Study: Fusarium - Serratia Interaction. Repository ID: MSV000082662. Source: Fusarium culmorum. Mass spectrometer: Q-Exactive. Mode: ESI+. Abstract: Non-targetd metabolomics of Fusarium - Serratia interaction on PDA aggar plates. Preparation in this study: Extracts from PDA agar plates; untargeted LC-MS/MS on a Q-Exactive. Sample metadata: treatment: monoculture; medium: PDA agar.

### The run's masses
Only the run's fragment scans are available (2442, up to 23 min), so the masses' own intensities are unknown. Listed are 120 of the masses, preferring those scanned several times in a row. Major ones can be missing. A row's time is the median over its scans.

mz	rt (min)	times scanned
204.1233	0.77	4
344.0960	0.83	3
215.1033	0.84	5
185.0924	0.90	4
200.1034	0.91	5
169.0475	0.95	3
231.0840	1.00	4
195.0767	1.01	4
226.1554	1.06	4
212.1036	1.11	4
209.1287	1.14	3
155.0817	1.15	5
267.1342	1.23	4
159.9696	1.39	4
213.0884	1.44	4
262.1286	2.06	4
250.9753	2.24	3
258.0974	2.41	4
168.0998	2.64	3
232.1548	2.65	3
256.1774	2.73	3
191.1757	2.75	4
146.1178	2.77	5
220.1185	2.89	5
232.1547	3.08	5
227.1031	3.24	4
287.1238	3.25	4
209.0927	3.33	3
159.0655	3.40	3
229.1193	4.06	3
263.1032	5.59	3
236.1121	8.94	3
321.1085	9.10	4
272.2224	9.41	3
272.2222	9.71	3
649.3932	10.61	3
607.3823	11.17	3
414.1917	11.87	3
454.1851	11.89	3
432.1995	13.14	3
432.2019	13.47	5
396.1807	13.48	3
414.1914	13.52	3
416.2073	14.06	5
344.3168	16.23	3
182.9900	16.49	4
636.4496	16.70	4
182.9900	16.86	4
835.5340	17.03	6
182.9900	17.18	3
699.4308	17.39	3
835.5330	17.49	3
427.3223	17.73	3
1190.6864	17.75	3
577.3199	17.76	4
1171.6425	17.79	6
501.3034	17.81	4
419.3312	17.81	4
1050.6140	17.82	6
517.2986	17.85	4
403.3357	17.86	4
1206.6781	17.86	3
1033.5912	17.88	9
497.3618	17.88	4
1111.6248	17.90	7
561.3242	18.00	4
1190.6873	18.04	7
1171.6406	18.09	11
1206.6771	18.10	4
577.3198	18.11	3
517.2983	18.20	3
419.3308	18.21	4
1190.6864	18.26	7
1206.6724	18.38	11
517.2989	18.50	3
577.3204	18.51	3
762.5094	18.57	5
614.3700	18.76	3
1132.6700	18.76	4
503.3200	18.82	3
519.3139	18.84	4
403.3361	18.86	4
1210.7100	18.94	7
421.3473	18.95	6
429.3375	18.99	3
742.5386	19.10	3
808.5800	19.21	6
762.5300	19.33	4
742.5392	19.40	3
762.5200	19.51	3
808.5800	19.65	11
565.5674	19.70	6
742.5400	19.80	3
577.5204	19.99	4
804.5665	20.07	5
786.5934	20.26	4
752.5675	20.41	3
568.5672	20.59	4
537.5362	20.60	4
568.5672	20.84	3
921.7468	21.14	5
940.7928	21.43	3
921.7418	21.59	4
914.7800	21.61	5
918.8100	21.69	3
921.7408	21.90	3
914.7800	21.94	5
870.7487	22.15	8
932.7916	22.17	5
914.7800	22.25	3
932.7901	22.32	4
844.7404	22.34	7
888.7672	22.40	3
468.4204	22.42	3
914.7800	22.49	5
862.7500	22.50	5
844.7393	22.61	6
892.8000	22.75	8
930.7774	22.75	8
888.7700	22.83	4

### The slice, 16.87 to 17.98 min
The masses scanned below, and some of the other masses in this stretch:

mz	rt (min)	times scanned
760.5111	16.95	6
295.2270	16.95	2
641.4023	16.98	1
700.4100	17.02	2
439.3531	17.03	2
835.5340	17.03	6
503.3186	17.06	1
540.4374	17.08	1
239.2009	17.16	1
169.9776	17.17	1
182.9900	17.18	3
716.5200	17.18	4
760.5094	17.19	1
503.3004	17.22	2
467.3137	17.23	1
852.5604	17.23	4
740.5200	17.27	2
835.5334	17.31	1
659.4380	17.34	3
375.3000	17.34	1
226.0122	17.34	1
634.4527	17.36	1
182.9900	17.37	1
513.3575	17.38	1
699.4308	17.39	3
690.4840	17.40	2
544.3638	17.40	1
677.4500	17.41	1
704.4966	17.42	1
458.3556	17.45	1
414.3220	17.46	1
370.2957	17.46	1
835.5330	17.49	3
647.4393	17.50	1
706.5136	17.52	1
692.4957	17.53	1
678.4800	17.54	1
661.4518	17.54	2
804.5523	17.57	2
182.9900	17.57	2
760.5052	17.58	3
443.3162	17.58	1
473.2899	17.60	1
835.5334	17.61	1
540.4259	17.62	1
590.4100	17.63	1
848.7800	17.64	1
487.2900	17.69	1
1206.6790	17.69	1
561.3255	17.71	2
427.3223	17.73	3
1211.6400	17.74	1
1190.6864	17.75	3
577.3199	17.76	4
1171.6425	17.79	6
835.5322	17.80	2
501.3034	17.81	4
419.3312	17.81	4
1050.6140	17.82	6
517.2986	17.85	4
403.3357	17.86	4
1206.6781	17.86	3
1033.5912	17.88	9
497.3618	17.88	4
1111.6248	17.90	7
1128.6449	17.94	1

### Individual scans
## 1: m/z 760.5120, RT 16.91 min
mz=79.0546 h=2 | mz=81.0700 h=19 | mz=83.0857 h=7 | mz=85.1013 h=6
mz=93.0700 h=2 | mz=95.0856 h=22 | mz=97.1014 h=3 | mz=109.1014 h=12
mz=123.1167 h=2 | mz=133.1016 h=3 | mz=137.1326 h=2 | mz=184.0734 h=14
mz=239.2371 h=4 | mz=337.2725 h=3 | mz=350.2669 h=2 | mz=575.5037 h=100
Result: Lipid: PS 34:2 (C40H74NO10P, [M+H]+).
Assigned peaks: 575.5037 = C37H67O4+ | 239.2371 = C16H31O+ | 109.1014 = C8H13+ | 95.0856 = C7H11+ | 85.1013 = C6H13+ | 83.0857 = C6H11+ | 81.0700 = C6H9+

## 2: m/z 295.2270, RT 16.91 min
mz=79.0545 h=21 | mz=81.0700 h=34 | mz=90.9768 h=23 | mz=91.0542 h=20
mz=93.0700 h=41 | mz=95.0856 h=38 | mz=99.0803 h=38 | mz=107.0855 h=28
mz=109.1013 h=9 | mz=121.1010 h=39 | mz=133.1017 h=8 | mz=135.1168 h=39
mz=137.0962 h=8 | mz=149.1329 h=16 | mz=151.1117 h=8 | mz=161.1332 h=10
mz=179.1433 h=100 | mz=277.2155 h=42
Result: Likely formula C18H30O3 ([M+H]+, ion C18H31O3+). Estimated probability 0.90.
Assigned peaks: 277.2155 = C18H29O2+ (loss of H2O) | 179.1433 = C12H19O+ | 161.1332 = C12H17+ | 151.1117 = C10H15O+ | 149.1329 = C11H17+ | 137.0962 = C9H13O+ | 135.1168 = C10H15+ | 133.1017 = C10H13+ | 121.1010 = C9H13+ | 109.1013 = C8H13+ | 107.0855 = C8H11+ | 99.0803 = C6H11O+ | 95.0856 = C7H11+ | 93.0700 = C7H9+ | 91.0542 = C7H7+ | 81.0700 = C6H9+ | 79.0545 = C6H7+

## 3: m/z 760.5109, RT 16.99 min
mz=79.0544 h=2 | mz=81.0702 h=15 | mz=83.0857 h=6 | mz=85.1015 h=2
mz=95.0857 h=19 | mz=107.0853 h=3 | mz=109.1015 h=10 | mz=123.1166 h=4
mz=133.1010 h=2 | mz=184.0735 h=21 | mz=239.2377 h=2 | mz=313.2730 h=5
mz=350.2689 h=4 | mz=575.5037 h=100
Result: [M+H]+ of PS 34:2, C40H74NO10P (rule-based lipid annotation).
Assigned peaks: 575.5037 = C37H67O4+ | 350.2689 = C21H36NO3+ | 313.2730 = C19H37O3+ | 123.1166 = C9H15+ | 109.1015 = C8H13+ | 95.0857 = C7H11+ | 83.0857 = C6H11+ | 81.0702 = C6H9+

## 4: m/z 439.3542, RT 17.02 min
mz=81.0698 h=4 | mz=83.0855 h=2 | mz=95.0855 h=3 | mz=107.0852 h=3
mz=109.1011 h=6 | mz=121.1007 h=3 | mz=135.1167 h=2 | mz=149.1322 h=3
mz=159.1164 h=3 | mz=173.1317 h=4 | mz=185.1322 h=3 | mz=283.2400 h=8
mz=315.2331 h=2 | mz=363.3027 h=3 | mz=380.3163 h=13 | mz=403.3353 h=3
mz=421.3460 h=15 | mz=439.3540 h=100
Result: Low-mass fragments fit 159.1164 C12H15+, 149.1322 C11H17+, 135.1167 C10H15+, 121.1007 C9H13+, 109.1011 C8H13+, 107.0852 C8H11+, 95.0855 C7H11+, 83.0855 C6H11+, 81.0698 C6H9+.

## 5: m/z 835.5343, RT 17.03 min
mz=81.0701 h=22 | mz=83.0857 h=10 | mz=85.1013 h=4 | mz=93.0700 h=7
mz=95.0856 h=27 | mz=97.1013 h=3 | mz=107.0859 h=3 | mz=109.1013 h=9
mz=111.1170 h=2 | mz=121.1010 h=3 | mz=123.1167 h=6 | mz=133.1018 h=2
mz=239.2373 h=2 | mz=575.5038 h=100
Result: Likely formula C43H79O13P ([M+H]+, ion C43H80O13P+). Estimated probability 0.99.
Assigned peaks: 575.5038 = C37H67O4+ | 123.1167 = C9H15+ | 109.1013 = C8H13+ | 95.0856 = C7H11+ | 93.0700 = C7H9+ | 83.0857 = C6H11+ | 81.0701 = C6H9+

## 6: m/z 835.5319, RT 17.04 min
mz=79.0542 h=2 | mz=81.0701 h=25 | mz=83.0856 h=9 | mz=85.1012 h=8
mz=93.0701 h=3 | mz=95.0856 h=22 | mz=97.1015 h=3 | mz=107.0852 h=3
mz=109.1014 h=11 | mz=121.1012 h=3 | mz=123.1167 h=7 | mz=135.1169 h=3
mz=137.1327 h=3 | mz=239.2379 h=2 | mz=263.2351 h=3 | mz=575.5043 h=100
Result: Likely formula C43H79O13P ([M+H]+, ion C43H80O13P+). Estimated probability 0.99.
Assigned peaks: 575.5043 = C37H67O4+ | 123.1167 = C9H15+ | 109.1014 = C8H13+ | 95.0856 = C7H11+ | 85.1012 = C6H13+ | 83.0856 = C6H11+ | 81.0701 = C6H9+

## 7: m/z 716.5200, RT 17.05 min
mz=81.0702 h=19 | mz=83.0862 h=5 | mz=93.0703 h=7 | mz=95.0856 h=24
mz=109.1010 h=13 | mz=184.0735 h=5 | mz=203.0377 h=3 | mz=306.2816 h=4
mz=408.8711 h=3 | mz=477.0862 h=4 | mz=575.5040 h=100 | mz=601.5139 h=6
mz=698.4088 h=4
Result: PE 34:2, C39H74NO8P, [M+H]+; phosphatidylethanolamine by its class-specific fragments.
Assigned peaks: 575.5040 = C37H67O4+ | 109.1010 = C8H13+ | 95.0856 = C7H11+ | 93.0703 = C7H9+ | 83.0862 = C6H11+ | 81.0702 = C6H9+

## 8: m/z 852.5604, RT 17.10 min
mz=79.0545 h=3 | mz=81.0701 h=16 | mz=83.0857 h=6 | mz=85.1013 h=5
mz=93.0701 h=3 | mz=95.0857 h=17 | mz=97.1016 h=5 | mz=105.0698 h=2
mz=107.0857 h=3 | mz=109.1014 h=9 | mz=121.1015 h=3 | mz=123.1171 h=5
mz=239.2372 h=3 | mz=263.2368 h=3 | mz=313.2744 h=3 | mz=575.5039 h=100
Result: Lipid: PI 34:2 (C43H79O13P, [M+NH4]+). Only the total of carbons and double bonds is known.
Assigned peaks: 575.5039 = C37H67O4+ | 123.1171 = C9H15+ | 109.1014 = C8H13+ | 97.1016 = C7H13+ | 95.0857 = C7H11+ | 85.1013 = C6H13+ | 83.0857 = C6H11+ | 81.0701 = C6H9+

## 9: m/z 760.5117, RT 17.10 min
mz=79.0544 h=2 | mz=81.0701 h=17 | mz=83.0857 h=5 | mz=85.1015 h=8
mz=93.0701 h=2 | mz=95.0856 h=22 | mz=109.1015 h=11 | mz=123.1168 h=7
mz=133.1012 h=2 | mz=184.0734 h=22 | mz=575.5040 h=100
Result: Fragments are those of a phosphatidylserine. Mass fits PS 34:2, C40H74NO10P, as [M+H]+.
Assigned peaks: 575.5040 = C37H67O4+ | 123.1168 = C9H15+ | 109.1015 = C8H13+ | 95.0856 = C7H11+ | 85.1015 = C6H13+ | 83.0857 = C6H11+ | 81.0701 = C6H9+

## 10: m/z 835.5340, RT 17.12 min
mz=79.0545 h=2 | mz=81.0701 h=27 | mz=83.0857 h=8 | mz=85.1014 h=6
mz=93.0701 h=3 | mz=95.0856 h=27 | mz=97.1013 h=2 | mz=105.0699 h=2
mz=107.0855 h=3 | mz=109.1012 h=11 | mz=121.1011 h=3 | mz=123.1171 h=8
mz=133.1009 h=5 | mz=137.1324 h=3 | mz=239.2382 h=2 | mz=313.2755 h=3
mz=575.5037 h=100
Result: Likely formula C43H79O13P ([M+H]+, ion C43H80O13P+). Estimated probability 0.99.
Assigned peaks: 575.5037 = C37H67O4+ | 133.1009 = C10H13+ | 123.1171 = C9H15+ | 109.1012 = C8H13+ | 95.0856 = C7H11+ | 85.1014 = C6H13+ | 83.0857 = C6H11+ | 81.0701 = C6H9+

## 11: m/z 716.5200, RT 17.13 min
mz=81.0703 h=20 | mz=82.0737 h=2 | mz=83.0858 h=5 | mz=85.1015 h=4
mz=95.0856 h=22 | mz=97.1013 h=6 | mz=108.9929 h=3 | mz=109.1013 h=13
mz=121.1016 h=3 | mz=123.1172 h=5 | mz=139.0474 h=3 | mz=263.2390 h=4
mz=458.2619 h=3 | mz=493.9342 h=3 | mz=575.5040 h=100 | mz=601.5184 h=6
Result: Lipid: PE 34:2 (C39H74NO8P, [M+H]+).
Assigned peaks: 575.5040 = C37H67O4+ | 123.1172 = C9H15+ | 109.1013 = C8H13+ | 97.1013 = C7H13+ | 95.0856 = C7H11+ | 83.0858 = C6H11+ | 81.0703 = C6H9+

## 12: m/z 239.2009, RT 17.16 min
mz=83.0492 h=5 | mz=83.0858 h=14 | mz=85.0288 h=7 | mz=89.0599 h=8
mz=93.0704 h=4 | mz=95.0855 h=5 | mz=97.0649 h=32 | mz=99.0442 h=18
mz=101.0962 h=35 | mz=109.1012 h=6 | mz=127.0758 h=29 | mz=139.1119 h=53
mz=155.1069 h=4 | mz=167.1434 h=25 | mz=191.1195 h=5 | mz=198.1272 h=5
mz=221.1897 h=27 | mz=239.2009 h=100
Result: Composition C15H27O2+; not identified further. Estimated probability 1.00.
Assigned peaks: 239.2009 = precursor | 221.1897 = C15H25O+ (loss of H2O) | 167.1434 = C11H19O+ (loss of C4H8O) | 155.1069 = C9H15O2+ (loss of C6H12) | 139.1119 = C9H15O+ | 127.0758 = C7H11O2+ | 109.1012 = C8H13+ | 101.0962 = C6H13O+ | 99.0442 = C5H7O2+ | 97.0649 = C6H9O+ | 95.0855 = C7H11+ | 93.0704 = C7H9+ | 85.0288 = C4H5O2+ | 83.0858 = C6H11+ | 83.0492 = C5H7O+

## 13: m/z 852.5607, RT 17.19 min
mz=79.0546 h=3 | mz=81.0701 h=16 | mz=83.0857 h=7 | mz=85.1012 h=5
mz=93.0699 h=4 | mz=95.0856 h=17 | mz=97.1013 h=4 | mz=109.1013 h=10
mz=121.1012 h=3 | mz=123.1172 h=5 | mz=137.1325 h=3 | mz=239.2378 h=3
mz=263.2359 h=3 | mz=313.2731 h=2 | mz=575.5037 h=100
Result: PI 34:2, C43H79O13P, [M+NH4]+; phosphatidylinositol by its class-specific fragments. Only the total of carbons and double bonds is known.
Assigned peaks: 575.5037 = C37H67O4+ | 123.1172 = C9H15+ | 109.1013 = C8H13+ | 97.1013 = C7H13+ | 95.0856 = C7H11+ | 85.1012 = C6H13+ | 83.0857 = C6H11+ | 81.0701 = C6H9+

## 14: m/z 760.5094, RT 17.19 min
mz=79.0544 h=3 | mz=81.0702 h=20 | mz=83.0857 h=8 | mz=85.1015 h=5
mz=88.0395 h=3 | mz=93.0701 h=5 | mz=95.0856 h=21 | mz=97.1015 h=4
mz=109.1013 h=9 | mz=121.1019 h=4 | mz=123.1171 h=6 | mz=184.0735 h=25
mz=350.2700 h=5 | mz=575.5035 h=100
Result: Lipid: PS 34:2 (C40H74NO10P, [M+H]+).
Assigned peaks: 575.5035 = C37H67O4+ | 350.2700 = C21H36NO3+ | 123.1171 = C9H15+ | 109.1013 = C8H13+ | 97.1015 = C7H13+ | 95.0856 = C7H11+ | 93.0701 = C7H9+ | 85.1015 = C6H13+ | 83.0857 = C6H11+ | 81.0702 = C6H9+

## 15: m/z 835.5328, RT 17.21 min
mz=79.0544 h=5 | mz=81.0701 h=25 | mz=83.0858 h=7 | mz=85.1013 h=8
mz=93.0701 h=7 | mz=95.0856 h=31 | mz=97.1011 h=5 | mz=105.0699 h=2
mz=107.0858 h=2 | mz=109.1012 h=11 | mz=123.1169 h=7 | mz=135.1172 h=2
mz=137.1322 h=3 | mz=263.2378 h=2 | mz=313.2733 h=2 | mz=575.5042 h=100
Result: Likely formula C43H79O13P ([M+H]+, ion C43H80O13P+). Estimated probability 0.99.
Assigned peaks: 575.5042 = C37H67O4+ | 123.1169 = C9H15+ | 109.1012 = C8H13+ | 97.1011 = C7H13+ | 95.0856 = C7H11+ | 93.0701 = C7H9+ | 85.1013 = C6H13+ | 83.0858 = C6H11+ | 81.0701 = C6H9+ | 79.0544 = C6H7+

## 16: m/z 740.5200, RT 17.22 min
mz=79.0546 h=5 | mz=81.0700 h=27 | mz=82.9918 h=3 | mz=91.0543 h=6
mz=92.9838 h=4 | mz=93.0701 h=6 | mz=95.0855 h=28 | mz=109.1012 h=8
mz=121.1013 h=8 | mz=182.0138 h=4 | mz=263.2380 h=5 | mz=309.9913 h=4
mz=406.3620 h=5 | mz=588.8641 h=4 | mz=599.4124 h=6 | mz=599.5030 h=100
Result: phosphatidylethanolamine; PE 36:4; C41H74NO8P; [M+H]+. Only the total of carbons and double bonds is known.
Assigned peaks: 599.5030 = C39H67O4+ | 263.2380 = C18H31O+ | 121.1013 = C9H13+ | 109.1012 = C8H13+ | 95.0855 = C7H11+ | 93.0701 = C7H9+ | 91.0543 = C7H7+ | 81.0700 = C6H9+ | 79.0546 = C6H7+

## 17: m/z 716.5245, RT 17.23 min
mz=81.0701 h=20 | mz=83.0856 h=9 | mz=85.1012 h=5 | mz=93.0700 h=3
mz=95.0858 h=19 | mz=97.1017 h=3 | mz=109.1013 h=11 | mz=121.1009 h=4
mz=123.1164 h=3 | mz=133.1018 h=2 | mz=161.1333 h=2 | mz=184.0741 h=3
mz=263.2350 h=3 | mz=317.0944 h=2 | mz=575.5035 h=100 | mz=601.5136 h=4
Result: Level 3: PE 34:2 | C39H74NO8P | [M+H]+.
Assigned peaks: 575.5035 = C37H67O4+ | 109.1013 = C8H13+ | 95.0858 = C7H11+ | 85.1012 = C6H13+ | 83.0856 = C6H11+ | 81.0701 = C6H9+

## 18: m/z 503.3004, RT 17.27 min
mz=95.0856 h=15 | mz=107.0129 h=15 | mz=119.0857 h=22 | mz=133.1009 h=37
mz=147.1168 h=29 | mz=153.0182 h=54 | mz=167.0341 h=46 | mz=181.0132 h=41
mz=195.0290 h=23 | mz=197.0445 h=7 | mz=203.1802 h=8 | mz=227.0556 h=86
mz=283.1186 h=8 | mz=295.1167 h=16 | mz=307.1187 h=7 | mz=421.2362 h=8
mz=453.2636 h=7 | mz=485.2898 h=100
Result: Composition C29H43O7+; not identified further. Estimated probability 0.98.
Assigned peaks: 485.2898 = C29H41O6+ (loss of H2O) | 453.2636 = C28H37O5+ | 421.2362 = C27H33O4+ | 307.1187 = C16H19O6+ | 295.1167 = C15H19O6+ | 283.1186 = C14H19O6+ | 227.0556 = C10H11O6+ | 203.1802 = C15H23+ | 197.0445 = C9H9O5+ | 195.0290 = C9H7O5+ | 181.0132 = C8H5O5+ | 167.0341 = C8H7O4+ | 153.0182 = C7H5O4+ | 147.1168 = C11H15+ | 133.1009 = C10H13+ | 119.0857 = C9H11+ | 95.0856 = C7H11+

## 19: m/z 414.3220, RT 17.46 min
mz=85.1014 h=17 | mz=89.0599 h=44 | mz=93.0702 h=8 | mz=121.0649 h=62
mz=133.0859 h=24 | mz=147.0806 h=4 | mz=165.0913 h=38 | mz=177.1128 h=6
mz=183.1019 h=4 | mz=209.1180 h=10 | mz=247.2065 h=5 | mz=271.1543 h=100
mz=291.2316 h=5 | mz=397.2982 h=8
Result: Likely formula C23H40O5 ([M+NH4]+, ion C23H44NO5+). Estimated probability 1.00.
Assigned peaks: 271.1543 = C14H23O5+ | 209.1180 = C12H17O3+ | 165.0913 = C10H13O2+ | 121.0649 = C8H9O+ | 93.0702 = C7H9+ | 85.1014 = C6H13+

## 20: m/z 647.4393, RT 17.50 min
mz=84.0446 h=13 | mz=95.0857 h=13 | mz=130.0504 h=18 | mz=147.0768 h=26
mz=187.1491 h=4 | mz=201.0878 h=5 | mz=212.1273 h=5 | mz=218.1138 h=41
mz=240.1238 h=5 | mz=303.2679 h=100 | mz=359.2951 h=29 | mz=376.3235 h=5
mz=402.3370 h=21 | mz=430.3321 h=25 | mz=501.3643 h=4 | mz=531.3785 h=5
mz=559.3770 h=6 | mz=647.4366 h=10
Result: Candidate ion formulas, none certain: C35H59N4O7+ 0.10. Low-mass fragments fit 147.0768 C5H11N2O3+, 130.0504 C5H8NO3+, 95.0857 C7H11+, 84.0446 C4H6NO+.

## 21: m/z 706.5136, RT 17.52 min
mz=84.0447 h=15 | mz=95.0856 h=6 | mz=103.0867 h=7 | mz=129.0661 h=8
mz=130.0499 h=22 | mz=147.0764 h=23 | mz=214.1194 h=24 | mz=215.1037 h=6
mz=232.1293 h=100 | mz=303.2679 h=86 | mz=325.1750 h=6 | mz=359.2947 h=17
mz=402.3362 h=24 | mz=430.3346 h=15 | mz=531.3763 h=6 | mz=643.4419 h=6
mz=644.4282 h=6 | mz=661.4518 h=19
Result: Low-mass fragments fit 147.0764 C5H11N2O3+, 130.0499 C5H8NO3+, 129.0661 C5H9N2O2+, 103.0867 C4H11N2O+, 95.0856 C7H11+, 84.0447 C4H6NO+.

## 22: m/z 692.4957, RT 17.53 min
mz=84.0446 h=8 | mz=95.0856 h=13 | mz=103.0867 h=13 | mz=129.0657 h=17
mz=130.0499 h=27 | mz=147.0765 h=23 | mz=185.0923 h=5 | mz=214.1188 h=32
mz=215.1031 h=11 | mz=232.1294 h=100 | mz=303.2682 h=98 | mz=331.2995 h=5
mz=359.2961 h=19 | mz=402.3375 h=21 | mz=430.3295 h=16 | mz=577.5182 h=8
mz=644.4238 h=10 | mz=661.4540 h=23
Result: Candidate ion formulas, none certain: C37H66N5O7+ 0.20. Mass differences fit CH5N to 661.4540. Low-mass fragments fit 147.0765 C5H11N2O3+, 130.0499 C5H8NO3+, 129.0657 C5H9N2O2+, 103.0867 C4H11N2O+, 95.0856 C7H11+, 84.0446 C4H6NO+.

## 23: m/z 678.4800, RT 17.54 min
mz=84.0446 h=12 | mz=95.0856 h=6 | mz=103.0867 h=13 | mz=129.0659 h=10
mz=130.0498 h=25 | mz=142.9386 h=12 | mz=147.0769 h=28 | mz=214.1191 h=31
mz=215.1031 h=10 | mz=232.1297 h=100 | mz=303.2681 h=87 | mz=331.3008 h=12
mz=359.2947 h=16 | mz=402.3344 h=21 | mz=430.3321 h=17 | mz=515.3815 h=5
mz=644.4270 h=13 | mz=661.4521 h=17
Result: Best ion formula, uncertain: C35H68NO11+. This scan alone may not settle the call. Estimated probability 0.62.
Assigned peaks: 661.4521 = C35H65O11+ (loss of NH3) | 359.2947 = C24H39O2+ | 331.3008 = C23H39O+ | 303.2681 = C21H35O+ | 95.0856 = C7H11+

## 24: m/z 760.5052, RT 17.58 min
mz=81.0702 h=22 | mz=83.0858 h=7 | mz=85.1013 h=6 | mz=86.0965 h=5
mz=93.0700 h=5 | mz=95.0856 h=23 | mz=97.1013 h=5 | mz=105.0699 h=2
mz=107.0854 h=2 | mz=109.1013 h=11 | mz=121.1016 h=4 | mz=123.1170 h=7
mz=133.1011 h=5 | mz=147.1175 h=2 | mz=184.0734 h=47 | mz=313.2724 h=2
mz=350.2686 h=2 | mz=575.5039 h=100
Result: Low-mass fragments fit 123.1170 C9H15+, 109.1013 C8H13+, 95.0856 C7H11+, 86.0965 C5H12N+, 85.1013 C6H13+, 83.0858 C6H11+, 81.0702 C6H9+.

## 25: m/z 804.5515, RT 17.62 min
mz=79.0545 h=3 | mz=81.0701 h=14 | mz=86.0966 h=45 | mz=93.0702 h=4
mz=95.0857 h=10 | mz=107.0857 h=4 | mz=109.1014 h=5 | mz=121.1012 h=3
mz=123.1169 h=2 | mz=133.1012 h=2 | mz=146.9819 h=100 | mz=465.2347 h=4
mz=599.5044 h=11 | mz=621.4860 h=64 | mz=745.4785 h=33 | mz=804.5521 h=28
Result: Tentatively the lipid PC 36:4 (C44H80NO8P, [M+Na]+). Estimated probability 0.60.
Assigned peaks: 804.5521 = precursor | 745.4785 = C41H71NaO8P+ (loss of C3H9N) | 146.9819 = C2H5NaO4P+ | 109.1014 = C8H13+ | 95.0857 = C7H11+ | 93.0702 = C7H9+ | 86.0966 = C5H12N+ | 81.0701 = C6H9+

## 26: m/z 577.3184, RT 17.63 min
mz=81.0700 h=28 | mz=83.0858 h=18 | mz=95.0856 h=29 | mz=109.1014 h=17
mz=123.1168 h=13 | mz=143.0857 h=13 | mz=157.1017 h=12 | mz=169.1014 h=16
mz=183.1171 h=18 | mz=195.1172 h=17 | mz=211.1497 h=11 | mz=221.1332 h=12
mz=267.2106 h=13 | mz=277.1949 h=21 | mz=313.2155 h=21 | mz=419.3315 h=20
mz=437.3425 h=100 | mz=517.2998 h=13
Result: Candidate ion formulas, none certain: C35H45O7+ 0.16. Low-mass fragments fit 169.1014 C13H13+, 157.1017 C12H13+, 143.0857 C11H11+, 123.1168 C9H15+, 109.1014 C8H13+, 95.0856 C7H11+, 83.0858 C6H11+, 81.0700 C6H9+.

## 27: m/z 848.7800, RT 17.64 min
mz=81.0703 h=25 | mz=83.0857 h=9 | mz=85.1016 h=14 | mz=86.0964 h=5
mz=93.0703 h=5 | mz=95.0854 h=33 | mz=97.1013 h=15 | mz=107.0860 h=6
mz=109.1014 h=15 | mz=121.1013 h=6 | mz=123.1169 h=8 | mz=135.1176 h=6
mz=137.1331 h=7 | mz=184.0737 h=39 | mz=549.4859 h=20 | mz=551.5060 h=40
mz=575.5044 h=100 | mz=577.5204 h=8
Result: Low-mass fragments fit 137.1331 C10H17+, 135.1176 C10H15+, 123.1169 C9H15+, 121.1013 C9H13+, 109.1014 C8H13+, 107.0860 C8H11+, 97.1013 C7H13+, 95.0854 C7H11+, 93.0703 C7H9+, 86.0964 C5H12N+, 85.1016 C6H13+, 83.0857 C6H11+, 81.0703 C6H9+.

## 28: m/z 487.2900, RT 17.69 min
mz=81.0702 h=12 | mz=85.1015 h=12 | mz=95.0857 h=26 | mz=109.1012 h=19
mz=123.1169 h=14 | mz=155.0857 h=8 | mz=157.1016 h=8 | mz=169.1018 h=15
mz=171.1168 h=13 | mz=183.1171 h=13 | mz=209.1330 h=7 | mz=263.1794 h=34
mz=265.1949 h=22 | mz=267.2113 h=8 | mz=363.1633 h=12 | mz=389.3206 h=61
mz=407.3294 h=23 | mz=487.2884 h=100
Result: Low-mass fragments fit 171.1168 C13H15+, 169.1018 C13H13+, 157.1016 C12H13+, 155.0857 C12H11+, 123.1169 C9H15+, 109.1012 C8H13+, 95.0857 C7H11+, 85.1015 C6H13+, 81.0702 C6H9+.

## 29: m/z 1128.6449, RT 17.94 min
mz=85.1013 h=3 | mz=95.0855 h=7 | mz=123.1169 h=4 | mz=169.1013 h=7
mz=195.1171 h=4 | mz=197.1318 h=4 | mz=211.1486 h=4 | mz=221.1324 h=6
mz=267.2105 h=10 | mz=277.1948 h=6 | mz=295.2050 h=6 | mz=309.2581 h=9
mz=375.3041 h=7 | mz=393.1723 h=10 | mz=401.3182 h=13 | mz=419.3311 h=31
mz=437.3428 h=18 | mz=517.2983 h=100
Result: Low-mass fragments fit 169.1013 C13H13+, 95.0855 C7H11+.

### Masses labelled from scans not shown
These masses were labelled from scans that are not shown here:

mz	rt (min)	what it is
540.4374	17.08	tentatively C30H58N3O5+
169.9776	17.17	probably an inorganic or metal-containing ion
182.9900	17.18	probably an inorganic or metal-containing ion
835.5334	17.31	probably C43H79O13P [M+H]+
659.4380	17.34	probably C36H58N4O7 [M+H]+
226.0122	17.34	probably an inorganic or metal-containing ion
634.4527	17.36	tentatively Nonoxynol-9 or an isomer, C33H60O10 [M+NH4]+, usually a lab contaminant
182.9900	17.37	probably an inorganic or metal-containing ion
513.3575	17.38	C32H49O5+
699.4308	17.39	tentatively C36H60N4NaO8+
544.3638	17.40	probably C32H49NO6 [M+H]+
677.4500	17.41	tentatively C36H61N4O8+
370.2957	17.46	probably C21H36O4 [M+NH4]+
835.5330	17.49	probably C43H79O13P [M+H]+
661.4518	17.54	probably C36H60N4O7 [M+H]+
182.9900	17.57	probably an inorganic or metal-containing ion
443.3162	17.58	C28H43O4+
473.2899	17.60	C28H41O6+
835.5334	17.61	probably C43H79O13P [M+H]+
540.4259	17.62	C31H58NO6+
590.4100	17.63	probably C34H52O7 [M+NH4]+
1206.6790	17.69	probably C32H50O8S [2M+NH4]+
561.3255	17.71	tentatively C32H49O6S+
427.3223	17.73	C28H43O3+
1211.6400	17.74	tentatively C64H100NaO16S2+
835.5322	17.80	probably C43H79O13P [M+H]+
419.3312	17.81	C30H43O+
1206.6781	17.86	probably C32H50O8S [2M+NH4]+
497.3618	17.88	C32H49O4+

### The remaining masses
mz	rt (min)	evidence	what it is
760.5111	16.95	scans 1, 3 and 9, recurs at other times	PS 34:2, C40H74NO10P [M+H]+ (perhaps background, or a peak's tail)
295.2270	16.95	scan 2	probably C18H30O3 [M+H]+
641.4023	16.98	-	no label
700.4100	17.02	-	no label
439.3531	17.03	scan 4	no label
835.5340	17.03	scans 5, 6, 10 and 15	probably C43H79O13P [M+H]+
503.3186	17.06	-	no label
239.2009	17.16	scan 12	C15H27O2+
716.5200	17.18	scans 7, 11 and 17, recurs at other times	PE 34:2, C39H74NO8P [M+H]+ (perhaps background, or a peak's tail)
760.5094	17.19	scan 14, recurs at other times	PS 34:2, C40H74NO10P [M+H]+ (perhaps background, or a peak's tail)
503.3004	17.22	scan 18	C29H43O7+
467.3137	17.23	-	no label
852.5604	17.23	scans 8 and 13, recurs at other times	PI 34:2, C43H79O13P [M+NH4]+ (perhaps background, or a peak's tail)
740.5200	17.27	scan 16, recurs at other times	PE 36:4, C41H74NO8P [M+H]+ (perhaps background, or a peak's tail)
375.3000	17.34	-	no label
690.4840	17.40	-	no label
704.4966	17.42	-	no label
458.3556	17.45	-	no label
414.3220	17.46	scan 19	probably C23H40O5 [M+NH4]+
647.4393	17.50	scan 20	no label
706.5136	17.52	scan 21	no label
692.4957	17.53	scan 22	no label
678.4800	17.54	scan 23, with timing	tentatively C35H68NO11+, though it may just be [M+NH4]+ of the molecule that gives 661.4518 (C36H60N4O7)
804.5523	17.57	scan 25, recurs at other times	tentatively PC 36:4, C44H80NO8P [M+Na]+ (perhaps background, or a peak's tail)
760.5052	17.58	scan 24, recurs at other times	no label (perhaps background, or a peak's tail)
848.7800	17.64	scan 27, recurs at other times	no label (perhaps background, or a peak's tail)
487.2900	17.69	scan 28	no label
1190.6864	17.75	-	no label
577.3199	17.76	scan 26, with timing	probably [M+H-H2O]+ of the molecule that gives 1206.6790 (C32H50O8S)
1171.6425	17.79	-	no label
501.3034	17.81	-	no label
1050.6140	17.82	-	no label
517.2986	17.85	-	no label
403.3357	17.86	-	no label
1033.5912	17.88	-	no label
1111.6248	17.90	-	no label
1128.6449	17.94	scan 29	no label

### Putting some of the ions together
- At 17.69 min, 2 masses probably come from one molecule, C32H50O8S: 1206.6790 [2M+NH4]+ and 577.3199 [M+H-H2O]+.